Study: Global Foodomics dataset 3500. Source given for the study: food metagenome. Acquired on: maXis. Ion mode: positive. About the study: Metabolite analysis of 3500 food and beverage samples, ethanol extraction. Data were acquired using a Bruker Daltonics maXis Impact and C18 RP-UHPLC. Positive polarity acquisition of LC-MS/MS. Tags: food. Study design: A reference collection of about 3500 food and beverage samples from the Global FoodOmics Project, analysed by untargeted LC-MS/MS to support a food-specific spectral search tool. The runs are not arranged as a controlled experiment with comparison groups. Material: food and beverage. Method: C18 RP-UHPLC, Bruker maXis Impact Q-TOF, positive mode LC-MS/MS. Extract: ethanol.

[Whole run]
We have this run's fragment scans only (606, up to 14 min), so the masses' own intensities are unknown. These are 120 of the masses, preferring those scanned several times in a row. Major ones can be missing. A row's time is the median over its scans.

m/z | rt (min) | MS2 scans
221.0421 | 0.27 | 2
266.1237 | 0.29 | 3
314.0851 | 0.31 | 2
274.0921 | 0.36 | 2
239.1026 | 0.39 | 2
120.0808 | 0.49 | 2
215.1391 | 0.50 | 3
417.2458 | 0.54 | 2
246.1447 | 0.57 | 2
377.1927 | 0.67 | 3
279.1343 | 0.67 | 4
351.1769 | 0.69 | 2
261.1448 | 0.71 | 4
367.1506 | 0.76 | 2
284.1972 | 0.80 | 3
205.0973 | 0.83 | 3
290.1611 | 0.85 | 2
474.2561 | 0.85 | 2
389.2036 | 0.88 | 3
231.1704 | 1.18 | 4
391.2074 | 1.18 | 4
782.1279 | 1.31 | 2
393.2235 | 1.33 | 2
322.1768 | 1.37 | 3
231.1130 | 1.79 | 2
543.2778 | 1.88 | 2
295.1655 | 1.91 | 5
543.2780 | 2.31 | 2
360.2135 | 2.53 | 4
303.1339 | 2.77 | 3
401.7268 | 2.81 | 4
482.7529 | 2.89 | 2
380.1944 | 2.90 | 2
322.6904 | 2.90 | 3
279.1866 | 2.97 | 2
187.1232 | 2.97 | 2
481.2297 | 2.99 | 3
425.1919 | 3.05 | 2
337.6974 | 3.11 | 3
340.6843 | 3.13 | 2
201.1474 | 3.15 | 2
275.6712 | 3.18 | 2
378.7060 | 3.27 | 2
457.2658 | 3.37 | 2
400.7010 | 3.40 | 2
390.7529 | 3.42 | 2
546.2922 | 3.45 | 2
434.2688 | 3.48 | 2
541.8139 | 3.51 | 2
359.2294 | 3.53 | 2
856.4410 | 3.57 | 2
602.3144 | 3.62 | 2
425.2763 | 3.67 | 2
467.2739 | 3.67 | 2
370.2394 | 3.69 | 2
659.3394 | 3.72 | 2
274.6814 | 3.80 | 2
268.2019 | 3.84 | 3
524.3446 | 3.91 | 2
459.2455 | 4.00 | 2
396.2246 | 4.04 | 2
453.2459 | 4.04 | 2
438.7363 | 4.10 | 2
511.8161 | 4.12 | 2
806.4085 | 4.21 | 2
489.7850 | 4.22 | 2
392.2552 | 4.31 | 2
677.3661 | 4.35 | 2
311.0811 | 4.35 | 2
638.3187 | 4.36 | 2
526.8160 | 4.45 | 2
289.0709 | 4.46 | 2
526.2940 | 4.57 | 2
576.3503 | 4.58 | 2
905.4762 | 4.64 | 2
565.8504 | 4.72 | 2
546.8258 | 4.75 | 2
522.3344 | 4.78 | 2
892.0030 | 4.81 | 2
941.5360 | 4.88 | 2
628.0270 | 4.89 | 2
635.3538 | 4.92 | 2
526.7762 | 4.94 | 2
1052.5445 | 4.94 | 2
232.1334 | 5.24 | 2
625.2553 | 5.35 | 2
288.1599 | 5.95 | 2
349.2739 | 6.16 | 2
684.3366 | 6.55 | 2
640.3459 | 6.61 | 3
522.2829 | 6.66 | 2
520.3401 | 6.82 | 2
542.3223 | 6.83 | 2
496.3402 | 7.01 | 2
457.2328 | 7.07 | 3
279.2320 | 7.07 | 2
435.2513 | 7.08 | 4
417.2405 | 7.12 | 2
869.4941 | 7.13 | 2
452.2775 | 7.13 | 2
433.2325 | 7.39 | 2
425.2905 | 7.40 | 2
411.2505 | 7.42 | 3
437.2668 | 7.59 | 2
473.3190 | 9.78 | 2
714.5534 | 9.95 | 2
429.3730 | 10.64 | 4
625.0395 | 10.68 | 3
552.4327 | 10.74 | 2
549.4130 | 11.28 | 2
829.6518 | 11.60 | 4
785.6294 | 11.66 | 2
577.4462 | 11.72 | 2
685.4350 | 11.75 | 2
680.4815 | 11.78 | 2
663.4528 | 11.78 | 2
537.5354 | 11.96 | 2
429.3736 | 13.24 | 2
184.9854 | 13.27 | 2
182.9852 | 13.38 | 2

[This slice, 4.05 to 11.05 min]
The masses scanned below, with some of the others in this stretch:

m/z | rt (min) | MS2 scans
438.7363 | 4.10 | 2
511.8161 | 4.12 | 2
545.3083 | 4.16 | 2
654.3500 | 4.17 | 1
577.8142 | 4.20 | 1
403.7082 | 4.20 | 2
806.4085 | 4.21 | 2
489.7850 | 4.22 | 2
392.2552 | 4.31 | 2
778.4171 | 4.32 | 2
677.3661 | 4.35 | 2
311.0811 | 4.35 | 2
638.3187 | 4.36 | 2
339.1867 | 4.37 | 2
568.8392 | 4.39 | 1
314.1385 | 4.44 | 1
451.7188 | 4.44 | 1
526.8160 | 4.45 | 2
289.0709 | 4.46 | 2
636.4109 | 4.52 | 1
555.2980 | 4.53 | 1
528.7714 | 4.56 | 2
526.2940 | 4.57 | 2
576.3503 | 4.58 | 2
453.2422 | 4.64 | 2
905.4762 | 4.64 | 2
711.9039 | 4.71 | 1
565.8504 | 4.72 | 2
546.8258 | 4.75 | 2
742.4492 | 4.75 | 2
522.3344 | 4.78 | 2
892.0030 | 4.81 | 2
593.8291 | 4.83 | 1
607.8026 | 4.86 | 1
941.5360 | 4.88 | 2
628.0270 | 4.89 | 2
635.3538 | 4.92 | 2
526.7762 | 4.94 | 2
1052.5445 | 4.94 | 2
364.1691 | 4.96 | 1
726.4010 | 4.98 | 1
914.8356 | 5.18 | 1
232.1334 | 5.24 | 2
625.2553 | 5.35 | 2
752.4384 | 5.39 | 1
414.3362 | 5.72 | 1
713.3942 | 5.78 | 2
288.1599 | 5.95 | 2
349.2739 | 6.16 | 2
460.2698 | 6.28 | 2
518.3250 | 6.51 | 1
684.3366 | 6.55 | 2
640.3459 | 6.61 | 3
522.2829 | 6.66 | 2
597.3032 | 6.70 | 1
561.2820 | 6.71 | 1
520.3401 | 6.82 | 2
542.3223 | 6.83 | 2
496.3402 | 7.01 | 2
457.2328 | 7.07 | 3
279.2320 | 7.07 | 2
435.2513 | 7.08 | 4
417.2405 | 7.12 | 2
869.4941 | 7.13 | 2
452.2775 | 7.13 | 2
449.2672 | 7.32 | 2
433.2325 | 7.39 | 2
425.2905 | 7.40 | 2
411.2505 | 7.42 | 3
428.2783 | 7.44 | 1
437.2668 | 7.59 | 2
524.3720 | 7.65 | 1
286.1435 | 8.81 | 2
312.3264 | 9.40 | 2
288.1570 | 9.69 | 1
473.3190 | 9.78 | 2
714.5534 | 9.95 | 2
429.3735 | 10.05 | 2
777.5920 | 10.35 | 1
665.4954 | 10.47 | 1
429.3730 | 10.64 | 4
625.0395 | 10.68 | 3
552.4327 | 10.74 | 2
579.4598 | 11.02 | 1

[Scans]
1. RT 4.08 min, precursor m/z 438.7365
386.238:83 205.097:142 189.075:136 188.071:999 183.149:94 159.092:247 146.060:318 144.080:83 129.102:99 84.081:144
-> Small ions: 159.092 C10H11N2+, 129.102 C6H13N2O+, 84.081 C5H10N+. No confident formula. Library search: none.

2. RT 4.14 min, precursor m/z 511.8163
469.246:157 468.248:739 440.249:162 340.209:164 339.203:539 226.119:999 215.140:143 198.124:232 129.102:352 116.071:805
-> Small ions: 129.102 C6H13N2O+, 116.071 C5H10NO2+. No confident formula. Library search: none.

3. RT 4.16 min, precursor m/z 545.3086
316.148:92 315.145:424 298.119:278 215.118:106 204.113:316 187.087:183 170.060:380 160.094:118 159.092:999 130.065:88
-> Assigned product ions: 315.145 C16H19N4O3+, 298.119 C16H16N3O3+, 204.113 C11H14N3O+, 187.087 C11H11N2O+, 170.060 C11H8NO+, 159.092 C10H11N2+. Likely formula C27H40N6O6 ([M+H]+, ion C27H41N6O6+).
Chance of each structure for C27H40N6O6 [M+H]+:
- CC(C)CC(NC(=O)C(NC(=O)C(CCC(N)=O)NC(=O)C(N)Cc1c[nH]c2ccccc12)C(C)C)C(=O)O (in silico), p=0.12
- CCC(C)C(NC(=O)C(NC(=O)C(CCC(N)=O)NC(=O)C(N)Cc1c[nH]c2ccccc12)C(C)C)C(=O)O (in silico), p=0.07
- something else, p=0.81

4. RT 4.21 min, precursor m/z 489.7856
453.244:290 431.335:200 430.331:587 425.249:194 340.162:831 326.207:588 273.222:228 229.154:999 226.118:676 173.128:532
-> Small ions: 173.128 C8H17N2O2+. No confident formula. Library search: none.

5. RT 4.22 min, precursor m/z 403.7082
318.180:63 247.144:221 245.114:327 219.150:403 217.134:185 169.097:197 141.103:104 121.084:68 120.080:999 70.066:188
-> Small ions: 169.097 C8H13N2O2+, 120.080 C8H10N+, 70.066 C4H8N+. No confident formula. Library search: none.

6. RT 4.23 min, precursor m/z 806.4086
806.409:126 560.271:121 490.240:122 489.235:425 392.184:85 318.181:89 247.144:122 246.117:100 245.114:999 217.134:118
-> [M+H]+ of C41H55N7O10; a weak lead is CC(NC(=O)C(NC(=O)C(N)Cc1ccccc1)C(C)C)C(=O)N1CCCC1C(=O)NC(Cc1ccccc1)C(=O)N1CCCC1C(=O)NC(CCC(=O)O)C(=O)O or something close to it. Class: Carboxylic acids and derivatives.

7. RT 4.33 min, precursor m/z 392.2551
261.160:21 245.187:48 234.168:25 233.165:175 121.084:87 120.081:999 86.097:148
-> [M+H]+ of C21H33N3O4; a weak lead is Phe-Leu-Ile, CCC(C)C(NC(=O)C(CC(C)C)NC(=O)C(N)Cc1ccccc1)C(=O)O or something close to it. Class: Polypeptides.

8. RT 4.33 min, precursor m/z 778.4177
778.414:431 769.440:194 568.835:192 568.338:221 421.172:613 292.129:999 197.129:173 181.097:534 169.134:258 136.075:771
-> Best ion formula, uncertain: C40H56N7O9+. A better scan would help confirm this.
Chance of each structure for C40H55N7O9 [M+H]+:
- CCC(C)C(N)C(=O)NC(C(=O)NC(Cc1ccc(O)cc1)C(=O)N1CCCC1C(=O)NC(Cc1c[nH]c2ccccc12)C(=O)NC(C(=O)O)C(C)O)C(C)C, p=0.15
- something else, p=0.85

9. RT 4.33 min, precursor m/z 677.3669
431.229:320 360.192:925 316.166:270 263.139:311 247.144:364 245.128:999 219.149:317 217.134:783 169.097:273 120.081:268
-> Fragment formulas: 431.229 C22H31N4O5+, 360.192 C19H26N3O4+, 247.144 C14H19N2O2+, 245.128 C14H17N2O2+, 219.149 C13H19N2O+, 217.134 C13H17N2O+. [M+H]+ of C36H48N6O7; probably CC(NC(=O)C(NC(=O)C(N)Cc1ccccc1)C(C)C)C(=O)N1CCCC1C(=O)NC(Cc1ccccc1)C(=O)N1CCCC1C(=O)O or a near isomer. Class: Polypeptides.

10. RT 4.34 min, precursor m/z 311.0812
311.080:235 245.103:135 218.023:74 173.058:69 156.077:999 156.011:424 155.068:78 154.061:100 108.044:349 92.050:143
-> Assigned ions: 156.077 C6H10N3O2+, 156.011 C6H6NO2S+. [M+H]+ of C12H14N4O4S, probably Sulfadimethoxine, COc1cc(NS(=O)(=O)c2ccc(N)cc2)nc(OC)n1. Class: Benzene and substituted derivatives.
Chance of each structure for C12H14N4O4S [M+H]+:
- Sulfadimethoxine, COc1cc(NS(=O)(=O)c2ccc(N)cc2)nc(OC)n1, p=0.79
- sulphamoprine, COc1cc(OC)nc(NS(=O)(=O)c2ccc(N)cc2)n1, p=0.09
- Sulfadoxine, COc1ncnc(NS(=O)(=O)c2ccc(N)cc2)c1OC, p=0.05
- something else, p=0.07

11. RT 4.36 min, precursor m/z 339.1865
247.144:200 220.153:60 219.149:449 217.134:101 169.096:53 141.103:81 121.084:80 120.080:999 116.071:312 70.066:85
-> Small ions: 141.103 C7H13N2O+, 120.080 C8H10N+, 116.071 C5H10NO2+. No confident formula. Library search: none.

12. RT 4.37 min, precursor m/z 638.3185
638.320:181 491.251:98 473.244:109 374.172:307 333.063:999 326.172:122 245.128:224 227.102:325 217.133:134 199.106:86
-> Fragments: 374.172 C19H24N3O5+, 245.128 C14H17N2O2+, 227.102 C10H15N2O4+. Likely formula C33H43N5O8 ([M+H]+, ion C33H44N5O8+).
Chance of each structure for C33H43N5O8 [M+H]+:
- CC(C)C(NC(=O)C(CCC(=O)O)NC(=O)C1CCCN1C(=O)C(N)Cc1ccccc1)C(=O)NC(Cc1ccccc1)C(=O)O (in silico), p=0.18
- something else, p=0.82

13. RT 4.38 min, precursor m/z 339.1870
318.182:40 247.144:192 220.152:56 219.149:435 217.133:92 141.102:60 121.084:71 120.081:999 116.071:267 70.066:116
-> Small ions: 120.081 C8H10N+, 116.071 C5H10NO2+. No confident formula. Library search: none.

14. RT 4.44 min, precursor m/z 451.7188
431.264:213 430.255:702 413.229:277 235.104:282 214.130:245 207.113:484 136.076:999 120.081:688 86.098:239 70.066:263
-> Small ions: 120.081 C8H10N+, 70.066 C4H8N+. No confident formula. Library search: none.

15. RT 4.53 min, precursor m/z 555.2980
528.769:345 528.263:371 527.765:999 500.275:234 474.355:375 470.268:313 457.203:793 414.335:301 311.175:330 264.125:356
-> No confident formula. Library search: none.

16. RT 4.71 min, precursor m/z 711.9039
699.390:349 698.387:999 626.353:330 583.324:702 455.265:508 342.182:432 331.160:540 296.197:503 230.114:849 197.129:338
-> No confident formula. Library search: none.

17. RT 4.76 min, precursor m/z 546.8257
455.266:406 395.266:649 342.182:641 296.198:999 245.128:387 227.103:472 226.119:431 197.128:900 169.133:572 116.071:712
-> Small ions: 169.133 C9H17N2O+, 116.071 C5H10NO2+. No confident formula. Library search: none.

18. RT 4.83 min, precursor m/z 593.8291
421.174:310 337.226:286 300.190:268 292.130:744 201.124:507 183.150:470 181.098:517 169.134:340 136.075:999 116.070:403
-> Small ions: 169.134 C9H17N2O+, 116.070 C5H10NO2+. No confident formula. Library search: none.

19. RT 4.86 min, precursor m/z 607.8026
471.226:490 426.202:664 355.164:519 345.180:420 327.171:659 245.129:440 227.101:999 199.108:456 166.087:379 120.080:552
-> Small ions: 166.087 C9H12NO2+, 120.080 C8H10N+. No confident formula. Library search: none.

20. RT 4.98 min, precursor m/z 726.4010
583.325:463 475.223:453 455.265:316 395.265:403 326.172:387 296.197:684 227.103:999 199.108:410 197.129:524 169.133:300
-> Small ions: 169.133 C9H17N2O+. No confident formula. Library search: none.

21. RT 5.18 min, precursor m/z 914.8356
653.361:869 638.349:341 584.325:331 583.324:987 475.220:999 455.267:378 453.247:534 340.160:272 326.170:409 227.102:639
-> No confident formula. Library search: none.

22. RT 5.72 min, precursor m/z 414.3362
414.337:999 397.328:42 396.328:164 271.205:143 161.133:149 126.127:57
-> Best ion formula, uncertain: C27H44NO2+. Possibly formed in the source.

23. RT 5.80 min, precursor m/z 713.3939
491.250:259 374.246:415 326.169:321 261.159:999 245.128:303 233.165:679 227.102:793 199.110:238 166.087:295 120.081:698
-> Small ions: 166.087 C9H12NO2+, 120.081 C8H10N+. No confident formula. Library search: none.

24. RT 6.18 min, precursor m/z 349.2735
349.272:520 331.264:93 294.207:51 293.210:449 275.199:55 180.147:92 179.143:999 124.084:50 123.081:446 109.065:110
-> Mass differences fit C4H8 to 293.210. Likely formula C22H36O3 ([M+H]+, ion C22H37O3+). A better scan would help confirm this.
Chance of each structure for C22H36O3 [M+H]+:
- CCCC=Cc1oc(CCCCCCCCCCC(=O)O)c(C)c1C, p=0.37
- something else, p=0.63

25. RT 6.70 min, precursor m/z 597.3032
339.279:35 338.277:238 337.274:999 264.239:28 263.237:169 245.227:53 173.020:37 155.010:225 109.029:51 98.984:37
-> A weak lead: LPI 18:2, C27H49O12P, [M+H]+.

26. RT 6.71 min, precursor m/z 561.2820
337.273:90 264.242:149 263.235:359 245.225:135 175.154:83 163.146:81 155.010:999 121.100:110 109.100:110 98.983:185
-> Comes out with scan 25, and the two masses fit one molecule, C27H49O12P, as [M+H]+ there and [M+H-2H2O]+ here. Without that clue: Assigned product ions: 337.273 C21H37O3+, 263.235 C16H32NaO+, 245.225 C18H29+, 109.100 C8H13+. Best ion formula, uncertain: C32H42NaO7+.

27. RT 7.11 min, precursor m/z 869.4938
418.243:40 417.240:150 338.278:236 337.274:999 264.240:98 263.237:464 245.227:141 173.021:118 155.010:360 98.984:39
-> A weak lead: LPA 18:2, C21H39O7P, [2M+H]+. This ion alone may not settle the call.

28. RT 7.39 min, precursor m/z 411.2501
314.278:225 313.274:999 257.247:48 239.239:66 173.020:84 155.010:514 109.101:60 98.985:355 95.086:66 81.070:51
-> Mass differences fit H3PO4 to 313.274. Fragment formulas: 313.274 C19H37O3+, 155.010 C3H8O5P+. Likely the lipid LPA 16:0 (C19H39O7P, [M+H]+).

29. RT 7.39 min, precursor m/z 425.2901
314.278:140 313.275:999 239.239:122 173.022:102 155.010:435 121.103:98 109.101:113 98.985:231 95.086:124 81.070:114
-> Best ion formula, uncertain: C24H41O6+. This ion alone may not settle the call.

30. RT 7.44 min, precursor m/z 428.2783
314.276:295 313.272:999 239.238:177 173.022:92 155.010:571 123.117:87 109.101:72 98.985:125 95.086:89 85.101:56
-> Comes out with scan 28, and together they fit one molecule, C19H39O7P, as [M+H]+ there and [M+NH4]+ here. That would make the ion C19H43NO7P+.

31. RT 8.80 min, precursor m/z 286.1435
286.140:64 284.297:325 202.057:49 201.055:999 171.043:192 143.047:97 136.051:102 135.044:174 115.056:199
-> Composition C17H20NO3+; not identified further. Class: Benzodioxoles. A better scan would help confirm this.

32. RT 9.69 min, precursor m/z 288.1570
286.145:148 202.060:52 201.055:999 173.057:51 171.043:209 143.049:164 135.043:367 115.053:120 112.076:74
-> Best ion formula, uncertain: C17H22NO3+.

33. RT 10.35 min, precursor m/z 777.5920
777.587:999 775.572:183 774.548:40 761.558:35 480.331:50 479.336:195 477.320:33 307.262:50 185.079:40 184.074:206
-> Assigned product ions: 761.558 C44H78N2O6P+, 307.262 C20H35O2+, 184.074 C5H15NO4P+. Best ion formula, uncertain: C45H82N2O6P+.

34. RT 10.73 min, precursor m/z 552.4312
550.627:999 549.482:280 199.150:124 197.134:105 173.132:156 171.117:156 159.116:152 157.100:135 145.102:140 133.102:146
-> Small ions: 173.132 C13H17+, 171.117 C13H15+, 159.116 C12H15+. No confident formula. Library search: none.

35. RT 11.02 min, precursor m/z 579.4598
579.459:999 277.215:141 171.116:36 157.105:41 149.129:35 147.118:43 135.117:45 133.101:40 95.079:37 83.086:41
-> Small ions: 149.129 C6H17N2O2+, 135.117 C10H15+, 133.101 C10H13+, 83.086 C6H11+. No confident formula. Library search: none.

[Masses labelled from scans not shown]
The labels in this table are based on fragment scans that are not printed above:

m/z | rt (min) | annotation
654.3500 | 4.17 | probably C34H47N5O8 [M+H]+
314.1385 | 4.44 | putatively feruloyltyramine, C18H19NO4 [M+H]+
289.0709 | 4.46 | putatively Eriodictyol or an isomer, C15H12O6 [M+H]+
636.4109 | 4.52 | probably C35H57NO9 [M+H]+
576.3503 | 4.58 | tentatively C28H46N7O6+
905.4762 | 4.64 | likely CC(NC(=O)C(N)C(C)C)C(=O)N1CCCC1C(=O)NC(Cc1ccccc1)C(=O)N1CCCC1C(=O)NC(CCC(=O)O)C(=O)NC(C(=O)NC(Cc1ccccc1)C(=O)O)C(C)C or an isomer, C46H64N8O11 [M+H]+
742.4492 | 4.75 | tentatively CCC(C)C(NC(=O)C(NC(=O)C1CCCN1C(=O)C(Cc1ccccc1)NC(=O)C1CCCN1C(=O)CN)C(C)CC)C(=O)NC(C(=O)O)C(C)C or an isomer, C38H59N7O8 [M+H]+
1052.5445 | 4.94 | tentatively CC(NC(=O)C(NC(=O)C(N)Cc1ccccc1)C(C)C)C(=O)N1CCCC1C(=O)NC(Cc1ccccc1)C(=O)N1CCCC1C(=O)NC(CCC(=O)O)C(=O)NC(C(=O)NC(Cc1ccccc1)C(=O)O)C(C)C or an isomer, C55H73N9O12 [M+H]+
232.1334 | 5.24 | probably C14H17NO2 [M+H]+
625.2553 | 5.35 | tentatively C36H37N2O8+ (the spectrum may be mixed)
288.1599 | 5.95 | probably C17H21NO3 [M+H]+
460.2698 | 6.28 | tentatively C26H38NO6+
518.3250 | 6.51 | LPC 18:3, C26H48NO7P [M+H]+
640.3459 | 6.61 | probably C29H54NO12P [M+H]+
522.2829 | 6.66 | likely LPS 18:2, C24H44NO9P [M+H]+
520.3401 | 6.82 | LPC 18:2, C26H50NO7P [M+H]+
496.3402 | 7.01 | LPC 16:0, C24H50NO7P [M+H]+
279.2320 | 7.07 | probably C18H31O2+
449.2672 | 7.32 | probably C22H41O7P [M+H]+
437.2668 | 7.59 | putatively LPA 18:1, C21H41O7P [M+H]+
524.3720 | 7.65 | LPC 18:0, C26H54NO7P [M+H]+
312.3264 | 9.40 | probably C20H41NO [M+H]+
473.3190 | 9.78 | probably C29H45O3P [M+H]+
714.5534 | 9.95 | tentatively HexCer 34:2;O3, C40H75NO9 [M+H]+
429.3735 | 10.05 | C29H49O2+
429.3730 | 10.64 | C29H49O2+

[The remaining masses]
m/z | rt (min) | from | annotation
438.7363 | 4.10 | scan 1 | unassigned
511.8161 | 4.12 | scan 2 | unassigned
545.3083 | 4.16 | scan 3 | probably C27H40N6O6 [M+H]+
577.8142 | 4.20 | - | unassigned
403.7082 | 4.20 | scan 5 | unassigned
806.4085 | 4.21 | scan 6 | tentatively CC(NC(=O)C(NC(=O)C(N)Cc1ccccc1)C(C)C)C(=O)N1CCCC1C(=O)NC(Cc1ccccc1)C(=O)N1CCCC1C(=O)NC(CCC(=O)O)C(=O)O or an isomer, C41H55N7O10 [M+H]+
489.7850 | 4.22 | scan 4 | unassigned
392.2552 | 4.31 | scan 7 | tentatively Phe-Leu-Ile or an isomer, C21H33N3O4 [M+H]+
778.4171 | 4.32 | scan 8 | tentatively C40H56N7O9+
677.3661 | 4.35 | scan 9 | likely CC(NC(=O)C(NC(=O)C(N)Cc1ccccc1)C(C)C)C(=O)N1CCCC1C(=O)NC(Cc1ccccc1)C(=O)N1CCCC1C(=O)O or an isomer, C36H48N6O7 [M+H]+
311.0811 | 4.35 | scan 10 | likely Sulfadimethoxine, C12H14N4O4S [M+H]+, often an added standard
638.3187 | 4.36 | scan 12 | probably C33H43N5O8 [M+H]+
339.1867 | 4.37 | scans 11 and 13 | unassigned
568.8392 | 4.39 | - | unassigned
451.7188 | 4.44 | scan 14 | unassigned
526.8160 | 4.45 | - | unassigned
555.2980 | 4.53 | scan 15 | unassigned
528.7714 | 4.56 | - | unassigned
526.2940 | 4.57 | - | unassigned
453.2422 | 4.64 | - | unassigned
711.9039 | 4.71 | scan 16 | unassigned
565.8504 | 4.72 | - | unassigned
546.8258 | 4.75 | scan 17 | unassigned
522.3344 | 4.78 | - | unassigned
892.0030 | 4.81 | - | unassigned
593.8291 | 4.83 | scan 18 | unassigned
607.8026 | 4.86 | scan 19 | unassigned
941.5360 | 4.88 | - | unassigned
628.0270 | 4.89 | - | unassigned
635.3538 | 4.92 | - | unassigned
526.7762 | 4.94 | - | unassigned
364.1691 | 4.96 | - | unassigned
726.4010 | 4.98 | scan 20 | unassigned
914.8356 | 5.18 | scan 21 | unassigned
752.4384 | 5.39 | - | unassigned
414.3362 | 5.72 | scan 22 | tentatively C27H44NO2+
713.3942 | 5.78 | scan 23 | unassigned
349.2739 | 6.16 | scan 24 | probably C22H36O3 [M+H]+
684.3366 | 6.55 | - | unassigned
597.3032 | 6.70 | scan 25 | tentatively LPI 18:2, C27H49O12P [M+H]+
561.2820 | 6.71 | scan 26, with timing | tentatively C32H42NaO7+, though it may just be [M+H-2H2O]+ of the molecule that gives 597.3032 (tentatively LPI 18:2)
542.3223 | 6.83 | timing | probably [M+Na]+ of the molecule that gives 520.3401 (LPC 18:2)
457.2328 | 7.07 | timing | probably [M+Na]+ of the molecule that gives 869.4941 (tentatively LPA 18:2)
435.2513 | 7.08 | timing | probably [M+H]+ of the molecule that gives 869.4941 (tentatively LPA 18:2)
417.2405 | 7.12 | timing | probably [M+H-H2O]+ of the molecule that gives 869.4941 (tentatively LPA 18:2)
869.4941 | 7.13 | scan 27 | tentatively LPA 18:2, C21H39O7P [2M+H]+
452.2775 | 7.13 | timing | probably [M+NH4]+ of the molecule that gives 869.4941 (tentatively LPA 18:2)
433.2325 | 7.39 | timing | probably [M+Na]+ of the molecule that gives 411.2505 (likely LPA 16:0)
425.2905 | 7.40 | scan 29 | tentatively C24H41O6+
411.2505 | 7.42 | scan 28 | likely LPA 16:0, C19H39O7P [M+H]+
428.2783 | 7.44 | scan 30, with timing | probably [M+NH4]+ of the molecule that gives 411.2505 (likely LPA 16:0)
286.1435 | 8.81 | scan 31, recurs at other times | probably C17H20NO3+ (perhaps background, or a peak's tail)
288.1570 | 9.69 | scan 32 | tentatively C17H22NO3+
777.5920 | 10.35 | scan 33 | tentatively C45H82N2O6P+
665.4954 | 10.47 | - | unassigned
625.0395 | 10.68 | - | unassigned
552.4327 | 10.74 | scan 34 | unassigned
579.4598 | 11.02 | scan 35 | unassigned

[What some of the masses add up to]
- At 6.82 min, 2 masses probably come from one molecule, LPC 18:2 (C26H50NO7P): 520.3401 [M+H]+ and 542.3223 [M+Na]+.
- At 7.13 min, 5 masses probably come from one molecule, tentatively LPA 18:2 (C21H39O7P): 869.4941 [2M+H]+, 435.2513 [M+H]+, 457.2328 [M+Na]+, 452.2775 [M+NH4]+ and 417.2405 [M+H-H2O]+.
- At 7.42 min, 3 masses probably come from one molecule, likely LPA 16:0 (C19H39O7P): 411.2505 [M+H]+, 433.2325 [M+Na]+ and 428.2783 [M+NH4]+.